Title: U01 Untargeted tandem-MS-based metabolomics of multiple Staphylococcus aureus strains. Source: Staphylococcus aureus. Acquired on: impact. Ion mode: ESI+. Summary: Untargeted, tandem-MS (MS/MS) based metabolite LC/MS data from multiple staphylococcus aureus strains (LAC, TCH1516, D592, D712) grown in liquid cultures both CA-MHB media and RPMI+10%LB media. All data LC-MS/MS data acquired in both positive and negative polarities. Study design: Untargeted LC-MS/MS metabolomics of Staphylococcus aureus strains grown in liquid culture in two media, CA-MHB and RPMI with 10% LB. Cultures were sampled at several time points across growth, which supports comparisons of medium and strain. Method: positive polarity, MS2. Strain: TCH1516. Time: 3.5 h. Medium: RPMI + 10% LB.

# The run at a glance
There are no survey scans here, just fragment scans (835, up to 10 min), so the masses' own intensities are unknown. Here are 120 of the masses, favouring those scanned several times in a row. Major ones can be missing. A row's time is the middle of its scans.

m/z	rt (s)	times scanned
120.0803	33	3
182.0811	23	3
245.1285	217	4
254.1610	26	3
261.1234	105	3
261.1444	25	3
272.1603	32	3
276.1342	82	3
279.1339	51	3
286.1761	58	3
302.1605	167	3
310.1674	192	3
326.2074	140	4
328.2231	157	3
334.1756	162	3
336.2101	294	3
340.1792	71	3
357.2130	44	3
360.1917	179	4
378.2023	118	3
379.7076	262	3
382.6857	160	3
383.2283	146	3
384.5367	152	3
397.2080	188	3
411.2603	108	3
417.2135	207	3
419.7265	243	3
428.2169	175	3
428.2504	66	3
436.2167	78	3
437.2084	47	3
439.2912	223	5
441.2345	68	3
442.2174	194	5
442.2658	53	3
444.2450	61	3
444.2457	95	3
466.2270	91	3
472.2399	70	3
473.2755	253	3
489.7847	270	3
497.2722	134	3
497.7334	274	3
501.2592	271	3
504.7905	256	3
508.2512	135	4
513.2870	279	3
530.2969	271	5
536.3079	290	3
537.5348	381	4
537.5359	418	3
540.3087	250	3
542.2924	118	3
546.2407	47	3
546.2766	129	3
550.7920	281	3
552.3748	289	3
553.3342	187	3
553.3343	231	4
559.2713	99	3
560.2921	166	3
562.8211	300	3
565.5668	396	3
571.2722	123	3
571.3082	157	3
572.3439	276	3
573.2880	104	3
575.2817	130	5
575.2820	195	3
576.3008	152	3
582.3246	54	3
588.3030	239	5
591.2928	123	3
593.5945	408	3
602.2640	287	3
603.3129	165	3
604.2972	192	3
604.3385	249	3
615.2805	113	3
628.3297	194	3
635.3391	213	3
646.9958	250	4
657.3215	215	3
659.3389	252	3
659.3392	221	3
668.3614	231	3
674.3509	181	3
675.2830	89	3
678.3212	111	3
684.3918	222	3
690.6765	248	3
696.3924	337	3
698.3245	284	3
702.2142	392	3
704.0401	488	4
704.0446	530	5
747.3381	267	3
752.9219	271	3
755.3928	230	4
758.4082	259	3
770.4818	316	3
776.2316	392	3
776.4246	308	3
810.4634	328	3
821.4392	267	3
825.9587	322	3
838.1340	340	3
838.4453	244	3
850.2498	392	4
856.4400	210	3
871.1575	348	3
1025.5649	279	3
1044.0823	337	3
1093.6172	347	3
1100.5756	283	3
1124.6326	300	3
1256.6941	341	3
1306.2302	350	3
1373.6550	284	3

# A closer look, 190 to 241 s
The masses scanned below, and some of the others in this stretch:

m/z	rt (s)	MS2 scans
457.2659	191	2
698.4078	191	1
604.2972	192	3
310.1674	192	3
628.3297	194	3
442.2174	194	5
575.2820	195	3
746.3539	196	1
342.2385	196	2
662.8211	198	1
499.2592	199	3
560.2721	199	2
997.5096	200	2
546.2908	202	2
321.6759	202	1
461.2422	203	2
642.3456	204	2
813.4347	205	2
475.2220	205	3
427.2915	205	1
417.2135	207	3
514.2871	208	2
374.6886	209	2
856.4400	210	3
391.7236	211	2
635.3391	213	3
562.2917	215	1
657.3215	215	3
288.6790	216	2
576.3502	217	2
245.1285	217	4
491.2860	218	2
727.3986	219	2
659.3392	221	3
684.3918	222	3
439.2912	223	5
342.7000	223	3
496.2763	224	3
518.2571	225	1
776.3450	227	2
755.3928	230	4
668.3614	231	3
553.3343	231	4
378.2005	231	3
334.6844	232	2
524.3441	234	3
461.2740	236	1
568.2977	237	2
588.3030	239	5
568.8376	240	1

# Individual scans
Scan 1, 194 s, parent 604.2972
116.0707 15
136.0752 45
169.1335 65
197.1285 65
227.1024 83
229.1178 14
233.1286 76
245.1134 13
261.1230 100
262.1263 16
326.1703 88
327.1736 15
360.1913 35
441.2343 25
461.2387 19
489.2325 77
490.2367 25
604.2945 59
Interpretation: [M+H]+ of C29H41N5O9; probably beta-casochemotide-1, CC(C)C(NC(=O)C1CCCN1C(=O)C(N)Cc1ccc(O)cc1)C(=O)NC(CCC(=O)O)C(=O)N1CCCC1C(=O)O or a near isomer. Class: Polypeptides.
Peak formulas, by exact mass: 604.2945 = C29H42N5O9+ (precursor); 489.2325 = C24H33N4O7+; 461.2387 = C23H33N4O6+; 360.1913 = C19H26N3O4+; 326.1703 = C15H24N3O5+; 261.1230 = C14H17N2O3+; 245.1134 = C10H17N2O5+; 233.1286 = C13H17N2O2+; 229.1178 = C10H17N2O4+; 227.1024 = C10H15N2O4+; 197.1285 = C10H17N2O2+; 169.1335 = C9H17N2O+; 136.0752 = C8H10NO+; 116.0707 = C5H10NO2+

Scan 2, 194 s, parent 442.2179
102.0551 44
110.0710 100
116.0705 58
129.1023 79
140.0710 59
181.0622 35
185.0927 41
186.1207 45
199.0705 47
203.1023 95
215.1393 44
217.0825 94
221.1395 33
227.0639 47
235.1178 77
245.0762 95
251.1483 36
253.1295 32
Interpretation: By mass alone: 116.0705 C5H10NO2+, 102.0551 C4H8NO2+. Tentative formulas, best first: C20H32N3O8+, score 0.10. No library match.

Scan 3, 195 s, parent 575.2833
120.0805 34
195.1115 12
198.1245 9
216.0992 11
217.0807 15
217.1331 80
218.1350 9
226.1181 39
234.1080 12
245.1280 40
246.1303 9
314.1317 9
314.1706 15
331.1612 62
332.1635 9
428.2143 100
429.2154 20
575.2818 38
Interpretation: Tentatively NC(=O)CCC(NC(=O)C1CCCN1C(=O)C1CCCN1C(=O)C(N)Cc1ccccc1)C(=O)NC(CO)C(=O)O or a related isomer (C27H38N6O8, [M+H]+). Class: Polypeptides.
Possible structures for C27H38N6O8 [M+H]+ (probability): NC(=O)CCC(NC(=O)C1CCCN1C(=O)C1CCCN1C(=O)C(N)Cc1ccccc1)C(=O)NC(CO)C(=O)O: 44%; none of these: 56%
Peak formulas, by exact mass: 575.2818 = C27H39N6O8+ (precursor); 331.1612 = C13H23N4O6+; 314.1706 = C14H24N3O5+; 245.1280 = C14H17N2O2+; 234.1080 = C8H16N3O5+; 226.1181 = C10H16N3O3+; 217.1331 = C13H17N2O+; 217.0807 = C8H13N2O5+; 198.1245 = C9H16N3O2+; 195.1115 = C10H15N2O2+; 120.0805 = C8H10N+

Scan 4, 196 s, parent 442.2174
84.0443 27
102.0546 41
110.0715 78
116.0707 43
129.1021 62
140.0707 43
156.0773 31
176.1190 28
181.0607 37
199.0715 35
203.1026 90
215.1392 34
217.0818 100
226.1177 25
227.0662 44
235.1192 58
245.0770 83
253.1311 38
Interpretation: By mass alone: 116.0707 C5H10NO2+, 102.0546 C4H8NO2+, 84.0443 C4H6NO+. Often a marker: 84.0443 (glutamate or glutamine fragment); isomers are possible. Tentative formulas, best first: C20H32N3O8+, score 0.09. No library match.

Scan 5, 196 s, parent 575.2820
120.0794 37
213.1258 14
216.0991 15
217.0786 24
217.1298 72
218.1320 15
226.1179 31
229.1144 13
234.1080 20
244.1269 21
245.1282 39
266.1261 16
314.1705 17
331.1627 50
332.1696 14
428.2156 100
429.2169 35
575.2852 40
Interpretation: Tentatively NC(=O)CCC(NC(=O)C1CCCN1C(=O)C1CCCN1C(=O)C(N)Cc1ccccc1)C(=O)NC(CO)C(=O)O or a related isomer (C27H38N6O8, [M+H]+). Class: Polypeptides.
Possible structures for C27H38N6O8 [M+H]+ (probability): NC(=O)CCC(NC(=O)C1CCCN1C(=O)C1CCCN1C(=O)C(N)Cc1ccccc1)C(=O)NC(CO)C(=O)O: 43%; none of these: 57%
Peak formulas, by exact mass: 575.2852 = C27H39N6O8+ (precursor); 314.1705 = C14H24N3O5+; 245.1282 = C14H17N2O2+; 234.1080 = C8H16N3O5+; 229.1144 = C5H17N4O6+; 226.1179 = C10H16N3O3+; 217.1298 = C8H17N4O3+; 120.0794 = C8H10N+

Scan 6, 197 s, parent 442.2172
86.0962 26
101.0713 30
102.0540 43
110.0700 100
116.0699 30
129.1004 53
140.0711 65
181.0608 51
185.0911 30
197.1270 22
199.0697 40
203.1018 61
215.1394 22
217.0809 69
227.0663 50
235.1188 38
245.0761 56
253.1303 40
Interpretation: By mass alone: 116.0699 C5H10NO2+, 102.0540 C4H8NO2+, 101.0713 C4H9N2O+, 86.0962 C5H12N+. Often a marker: 86.0962 (leucine or isoleucine immonium); isomers are possible. Tentative formulas, best first: C20H32N3O8+, score 0.12. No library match.

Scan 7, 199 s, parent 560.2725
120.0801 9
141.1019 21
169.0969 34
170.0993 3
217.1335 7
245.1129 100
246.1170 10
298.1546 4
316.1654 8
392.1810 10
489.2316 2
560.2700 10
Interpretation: [M+H]+ of C27H37N5O8; probably CC(N)C(=O)N1CCCC1C(=O)NC(Cc1ccccc1)C(=O)N1CCCC1C(=O)NC(CCC(=O)O)C(=O)O or a near isomer. Class: Polypeptides.
Peak formulas, by exact mass: 560.2700 = C27H38N5O8+ (precursor); 392.1810 = C19H26N3O6+; 316.1654 = C17H22N3O3+; 245.1129 = C10H17N2O5+; 217.1335 = C13H17N2O+; 169.0969 = C8H13N2O2+; 141.1019 = C7H13N2O+; 120.0801 = C8H10N+

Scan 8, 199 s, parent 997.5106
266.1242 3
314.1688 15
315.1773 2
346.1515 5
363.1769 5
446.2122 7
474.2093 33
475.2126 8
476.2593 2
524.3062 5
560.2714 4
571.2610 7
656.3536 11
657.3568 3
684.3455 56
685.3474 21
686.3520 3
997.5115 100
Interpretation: Tentative composition C46H69N12O13+. A better scan would help confirm this.

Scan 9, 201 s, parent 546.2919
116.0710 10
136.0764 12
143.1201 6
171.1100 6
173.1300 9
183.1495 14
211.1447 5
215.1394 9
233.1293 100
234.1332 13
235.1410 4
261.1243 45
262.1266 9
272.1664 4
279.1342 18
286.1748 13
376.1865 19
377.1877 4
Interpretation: Tentatively CC(N)C(=O)NC(C(=O)N1CCCC1C(=O)NC(Cc1ccc(O)cc1)C(=O)N1CCCC1C(=O)O)C(C)C or a related isomer (C27H39N5O7, [M+H]+). Class: Polypeptides.
Peak formulas, by exact mass: 376.1865 = C19H26N3O5+; 286.1748 = C13H24N3O4+; 279.1342 = C14H19N2O4+; 272.1664 = C17H22NO2+; 261.1243 = C14H17N2O3+; 233.1293 = C13H17N2O2+; 215.1394 = C10H19N2O3+; 211.1447 = C11H19N2O2+; 183.1495 = C10H19N2O+; 136.0764 = C8H10NO+; 116.0710 = C5H10NO2+

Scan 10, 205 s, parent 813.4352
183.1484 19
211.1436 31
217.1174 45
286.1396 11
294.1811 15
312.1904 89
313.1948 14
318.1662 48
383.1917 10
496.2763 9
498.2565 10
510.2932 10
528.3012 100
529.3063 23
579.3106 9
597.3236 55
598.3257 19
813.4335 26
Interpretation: C36H61N8O13+; most likely C36H60N8O13 as [M+H]+. No structure assigned.
Peak formulas, by exact mass: 813.4335 = C36H61N8O13+ (precursor); 294.1811 = C15H24N3O3+; 211.1436 = C11H19N2O2+; 183.1484 = C10H19N2O+

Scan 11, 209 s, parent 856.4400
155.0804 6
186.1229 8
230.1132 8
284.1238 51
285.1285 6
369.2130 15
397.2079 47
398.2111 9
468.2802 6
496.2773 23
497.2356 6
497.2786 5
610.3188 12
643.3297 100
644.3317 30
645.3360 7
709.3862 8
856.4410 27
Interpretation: C37H62N9O14+; most likely C37H61N9O14 as [M+H]+. No structure assigned. Class: Carboxylic acids and derivatives.
Possible structures for C37H61N9O14 [M+H]+ (probability): CCC(C)C(NC(=O)C(CCC(=O)O)NC(=O)CNC(=O)C1CCCN1C(=O)C(NC(=O)C(N)CC(N)=O)C(C)C)C(=O)NC(C(=O)NC(CCC(=O)O)C(=O)O)C(C)C (in silico): 7%; CC(C)CC(NC(=O)C(CCC(=O)O)NC(=O)CNC(=O)C1CCCN1C(=O)C(NC(=O)C(N)CC(N)=O)C(C)C)C(=O)NC(C(=O)NC(CCC(=O)O)C(=O)O)C(C)C (in silico): 4%; none of these: 89%
Peak formulas, by exact mass: 856.4410 = C37H62N9O14+ (precursor); 186.1229 = C8H16N3O2+; 155.0804 = C7H11N2O2+

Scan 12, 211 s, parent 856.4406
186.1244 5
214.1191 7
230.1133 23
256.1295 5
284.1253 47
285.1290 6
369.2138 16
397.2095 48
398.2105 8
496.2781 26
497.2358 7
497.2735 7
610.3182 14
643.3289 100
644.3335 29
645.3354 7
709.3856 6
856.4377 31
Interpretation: C37H62N9O14+; most likely C37H61N9O14 as [M+H]+. No structure assigned. Class: Carboxylic acids and derivatives.
Possible structures for C37H61N9O14 [M+H]+ (probability): CCC(C)C(NC(=O)C(CCC(=O)O)NC(=O)CNC(=O)C1CCCN1C(=O)C(NC(=O)C(N)CC(N)=O)C(C)C)C(=O)NC(C(=O)NC(CCC(=O)O)C(=O)O)C(C)C (in silico): 7%; CC(C)CC(NC(=O)C(CCC(=O)O)NC(=O)CNC(=O)C1CCCN1C(=O)C(NC(=O)C(N)CC(N)=O)C(C)C)C(=O)NC(C(=O)NC(CCC(=O)O)C(=O)O)C(C)C (in silico): 4%; none of these: 89%
Peak formulas, by exact mass: 856.4377 = C37H62N9O14+ (precursor); 214.1191 = C9H16N3O3+; 186.1244 = C8H16N3O2+

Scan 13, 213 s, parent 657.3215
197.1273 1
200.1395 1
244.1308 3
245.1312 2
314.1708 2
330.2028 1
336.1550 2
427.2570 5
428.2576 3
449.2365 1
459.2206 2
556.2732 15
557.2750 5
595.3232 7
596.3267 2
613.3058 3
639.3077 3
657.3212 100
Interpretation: C30H46N6NaO9+; most likely C30H46N6O9 as [M+Na]+. No structure assigned. Another ion of the same compound would help confirm this.
Peak formulas, by exact mass: 657.3212 = C30H46N6NaO9+ (precursor); 639.3077 = C30H44N6NaO8+ (loss of H2O); 595.3232 = C29H44N6NaO6+ (loss of CH2O3)

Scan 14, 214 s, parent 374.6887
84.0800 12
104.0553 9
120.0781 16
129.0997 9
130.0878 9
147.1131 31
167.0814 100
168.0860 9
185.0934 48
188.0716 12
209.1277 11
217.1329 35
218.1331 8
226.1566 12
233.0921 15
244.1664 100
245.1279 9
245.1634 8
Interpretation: By mass alone: 84.0800 C5H10N+. Formula: undetermined. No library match.

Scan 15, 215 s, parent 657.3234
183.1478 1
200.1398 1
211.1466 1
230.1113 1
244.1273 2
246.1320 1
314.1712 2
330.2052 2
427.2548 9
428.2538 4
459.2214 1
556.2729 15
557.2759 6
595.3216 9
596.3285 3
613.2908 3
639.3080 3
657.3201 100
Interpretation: C30H46N6NaO9+; most likely C30H46N6O9 as [M+Na]+. No structure assigned. Another ion of the same compound would help confirm this.
Peak formulas, by exact mass: 657.3201 = C30H46N6NaO9+ (precursor); 639.3080 = C30H44N6NaO8+ (loss of H2O); 613.2908 = C28H42N6NaO8+ (loss of C2H4O); 595.3216 = C29H44N6NaO6+ (loss of CH2O3)

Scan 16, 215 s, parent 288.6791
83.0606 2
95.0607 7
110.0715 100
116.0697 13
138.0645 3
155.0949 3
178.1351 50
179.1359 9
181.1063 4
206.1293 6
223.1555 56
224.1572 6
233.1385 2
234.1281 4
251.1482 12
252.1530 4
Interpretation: Formula: undetermined. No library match.

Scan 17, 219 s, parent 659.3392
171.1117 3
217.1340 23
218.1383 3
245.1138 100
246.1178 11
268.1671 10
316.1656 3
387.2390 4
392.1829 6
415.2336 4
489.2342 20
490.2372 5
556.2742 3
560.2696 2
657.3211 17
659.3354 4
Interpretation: [M+H]+ of C32H46N6O9; probably CC(NC(=O)C(N)C(C)C)C(=O)N1CCCC1C(=O)NC(Cc1ccccc1)C(=O)N1CCCC1C(=O)NC(CCC(=O)O)C(=O)O or a near isomer. Class: Carboxylic acids and derivatives.
Peak formulas, by exact mass: 659.3354 = C32H47N6O9+ (precursor); 217.1340 = C13H17N2O+

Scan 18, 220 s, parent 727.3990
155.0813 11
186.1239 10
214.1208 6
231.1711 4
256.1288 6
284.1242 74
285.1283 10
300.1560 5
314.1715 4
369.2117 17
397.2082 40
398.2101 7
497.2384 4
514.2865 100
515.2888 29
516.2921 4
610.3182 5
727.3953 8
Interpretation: Tentative composition C32H55N8O11+.
Peak formulas, by exact mass: 727.3953 = C32H55N8O11+ (precursor); 231.1711 = C11H23N2O3+; 186.1239 = C8H16N3O2+; 155.0813 = C7H11N2O2+

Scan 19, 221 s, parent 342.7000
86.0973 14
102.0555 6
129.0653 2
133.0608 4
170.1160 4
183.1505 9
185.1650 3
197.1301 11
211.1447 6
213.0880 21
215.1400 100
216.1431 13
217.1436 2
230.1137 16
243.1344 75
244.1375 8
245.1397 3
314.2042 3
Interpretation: By mass alone: 102.0555 C4H8NO2+, 86.0973 C5H12N+. Formula: undetermined. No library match.

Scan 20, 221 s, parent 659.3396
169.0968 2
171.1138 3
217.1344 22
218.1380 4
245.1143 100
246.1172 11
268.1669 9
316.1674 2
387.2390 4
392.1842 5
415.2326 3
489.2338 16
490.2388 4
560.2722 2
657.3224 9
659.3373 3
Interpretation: [M+H]+ of C32H46N6O9; probably CC(NC(=O)C(N)C(C)C)C(=O)N1CCCC1C(=O)NC(Cc1ccccc1)C(=O)N1CCCC1C(=O)NC(CCC(=O)O)C(=O)O or a near isomer. Class: Carboxylic acids and derivatives.
Peak formulas, by exact mass: 659.3373 = C32H47N6O9+ (precursor); 217.1344 = C13H17N2O+

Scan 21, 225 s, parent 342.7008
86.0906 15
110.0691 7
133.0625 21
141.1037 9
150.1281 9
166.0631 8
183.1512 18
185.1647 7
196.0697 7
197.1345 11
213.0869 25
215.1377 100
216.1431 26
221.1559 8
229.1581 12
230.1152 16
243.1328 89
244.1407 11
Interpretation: Formula: undetermined. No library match.

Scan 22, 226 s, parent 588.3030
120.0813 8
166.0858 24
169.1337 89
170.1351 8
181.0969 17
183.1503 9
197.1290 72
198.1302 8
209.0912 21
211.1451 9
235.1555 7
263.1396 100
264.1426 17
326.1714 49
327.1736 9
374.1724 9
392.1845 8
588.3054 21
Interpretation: [M+H]+ of C29H41N5O8; probably CC(C)C(NC(=O)C1CCCN1)C(=O)NC(CCC(=O)O)C(=O)N1CCCC1C(=O)NC(Cc1ccccc1)C(=O)O or a near isomer. Class: Polypeptides.
Peak formulas, by exact mass: 588.3054 = C29H42N5O8+ (precursor); 374.1724 = C19H24N3O5+; 326.1714 = C15H24N3O5+; 263.1396 = C14H19N2O3+; 211.1451 = C11H19N2O2+; 209.0912 = C10H13N2O3+; 197.1290 = C10H17N2O2+; 183.1503 = C10H19N2O+; 181.0969 = C9H13N2O2+; 169.1337 = C9H17N2O+; 166.0858 = C9H12NO2+; 120.0813 = C8H10N+

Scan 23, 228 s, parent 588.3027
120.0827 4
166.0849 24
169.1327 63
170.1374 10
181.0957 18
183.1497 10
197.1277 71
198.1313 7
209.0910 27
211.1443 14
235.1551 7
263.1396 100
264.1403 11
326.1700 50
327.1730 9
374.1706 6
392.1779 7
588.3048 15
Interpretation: [M+H]+ of C29H41N5O8; probably CC(C)C(NC(=O)C1CCCN1)C(=O)NC(CCC(=O)O)C(=O)N1CCCC1C(=O)NC(Cc1ccccc1)C(=O)O or a near isomer. Class: Polypeptides.
Peak formulas, by exact mass: 588.3048 = C29H42N5O8+ (precursor); 374.1706 = C19H24N3O5+; 326.1700 = C15H24N3O5+; 263.1396 = C14H19N2O3+; 211.1443 = C11H19N2O2+; 209.0910 = C10H13N2O3+; 197.1277 = C10H17N2O2+; 183.1497 = C10H19N2O+; 169.1327 = C9H17N2O+

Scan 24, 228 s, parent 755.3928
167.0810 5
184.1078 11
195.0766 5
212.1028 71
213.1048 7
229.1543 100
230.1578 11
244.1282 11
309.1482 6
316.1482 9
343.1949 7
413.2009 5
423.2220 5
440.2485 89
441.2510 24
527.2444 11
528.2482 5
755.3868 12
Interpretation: C33H55N8O12+; most likely C33H54N8O12 as [M+H]+. No structure assigned.
Peak formulas, by exact mass: 755.3868 = C33H55N8O12+ (precursor); 309.1482 = C20H21O3+; 229.1543 = C11H21N2O3+; 212.1028 = C9H14N3O3+; 195.0766 = C9H11N2O3+; 184.1078 = C8H14N3O2+; 167.0810 = C8H11N2O2+

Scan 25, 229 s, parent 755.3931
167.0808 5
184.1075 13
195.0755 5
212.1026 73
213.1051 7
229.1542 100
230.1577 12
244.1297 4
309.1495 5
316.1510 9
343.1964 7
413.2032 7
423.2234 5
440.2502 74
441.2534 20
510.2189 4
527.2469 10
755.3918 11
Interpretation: C33H55N8O12+; most likely C33H54N8O12 as [M+H]+. No structure assigned.
Peak formulas, by exact mass: 755.3918 = C33H55N8O12+ (precursor); 229.1542 = C11H21N2O3+; 212.1026 = C9H14N3O3+; 195.0755 = C9H11N2O3+; 184.1075 = C8H14N3O2+; 167.0808 = C8H11N2O2+

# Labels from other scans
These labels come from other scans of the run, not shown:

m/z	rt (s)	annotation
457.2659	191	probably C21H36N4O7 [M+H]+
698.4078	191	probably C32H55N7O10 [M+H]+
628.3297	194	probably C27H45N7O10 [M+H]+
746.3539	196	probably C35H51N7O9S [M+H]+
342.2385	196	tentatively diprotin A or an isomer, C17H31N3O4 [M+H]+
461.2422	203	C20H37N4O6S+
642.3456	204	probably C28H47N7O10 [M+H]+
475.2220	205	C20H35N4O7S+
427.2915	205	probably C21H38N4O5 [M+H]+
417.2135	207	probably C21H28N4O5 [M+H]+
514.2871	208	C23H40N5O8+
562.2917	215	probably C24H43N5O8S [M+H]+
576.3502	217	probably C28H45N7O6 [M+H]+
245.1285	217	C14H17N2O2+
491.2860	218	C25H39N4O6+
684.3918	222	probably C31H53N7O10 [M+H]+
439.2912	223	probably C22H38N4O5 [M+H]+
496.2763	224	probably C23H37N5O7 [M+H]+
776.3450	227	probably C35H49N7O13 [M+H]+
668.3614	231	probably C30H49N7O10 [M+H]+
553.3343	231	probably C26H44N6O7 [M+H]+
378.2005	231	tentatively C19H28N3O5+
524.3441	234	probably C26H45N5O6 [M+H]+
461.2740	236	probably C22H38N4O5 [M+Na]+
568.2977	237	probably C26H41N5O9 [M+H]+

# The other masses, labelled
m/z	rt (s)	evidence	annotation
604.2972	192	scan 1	likely beta-casochemotide-1 or an isomer, C29H41N5O9 [M+H]+
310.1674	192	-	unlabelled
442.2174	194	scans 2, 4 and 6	unlabelled
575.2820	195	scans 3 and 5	tentatively NC(=O)CCC(NC(=O)C1CCCN1C(=O)C1CCCN1C(=O)C(N)Cc1ccccc1)C(=O)NC(CO)C(=O)O or an isomer, C27H38N6O8 [M+H]+
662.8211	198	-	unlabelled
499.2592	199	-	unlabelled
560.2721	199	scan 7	likely CC(N)C(=O)N1CCCC1C(=O)NC(Cc1ccccc1)C(=O)N1CCCC1C(=O)NC(CCC(=O)O)C(=O)O or an isomer, C27H37N5O8 [M+H]+
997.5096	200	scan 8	tentatively C46H69N12O13+
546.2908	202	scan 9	tentatively CC(N)C(=O)NC(C(=O)N1CCCC1C(=O)NC(Cc1ccc(O)cc1)C(=O)N1CCCC1C(=O)O)C(C)C or an isomer, C27H39N5O7 [M+H]+
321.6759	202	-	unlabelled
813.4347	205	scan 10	probably C36H60N8O13 [M+H]+
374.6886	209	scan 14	unlabelled
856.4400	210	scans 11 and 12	probably C37H61N9O14 [M+H]+
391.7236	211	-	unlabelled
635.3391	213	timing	probably [M+H]+ of the molecule that gives 657.3215 (C30H46N6O9)
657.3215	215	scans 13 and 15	probably C30H46N6O9 [M+Na]+
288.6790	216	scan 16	unlabelled
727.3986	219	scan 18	tentatively C32H55N8O11+
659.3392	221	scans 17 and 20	likely CC(NC(=O)C(N)C(C)C)C(=O)N1CCCC1C(=O)NC(Cc1ccccc1)C(=O)N1CCCC1C(=O)NC(CCC(=O)O)C(=O)O or an isomer, C32H46N6O9 [M+H]+
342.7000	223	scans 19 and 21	unlabelled
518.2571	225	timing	probably [M+Na]+ of the molecule that gives 496.2763 (C23H37N5O7)
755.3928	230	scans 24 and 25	probably C33H54N8O12 [M+H]+
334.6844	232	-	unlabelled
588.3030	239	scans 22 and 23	likely CC(C)C(NC(=O)C1CCCN1)C(=O)NC(CCC(=O)O)C(=O)N1CCCC1C(=O)NC(Cc1ccccc1)C(=O)O or an isomer, C29H41N5O8 [M+H]+
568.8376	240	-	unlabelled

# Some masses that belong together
- At 215 s, 2 masses probably come from one molecule, C30H46N6O9: 657.3215 [M+Na]+ and 635.3391 [M+H]+.
- At 224 s, 2 masses probably come from one molecule, C23H37N5O7: 496.2763 [M+H]+ and 518.2571 [M+Na]+.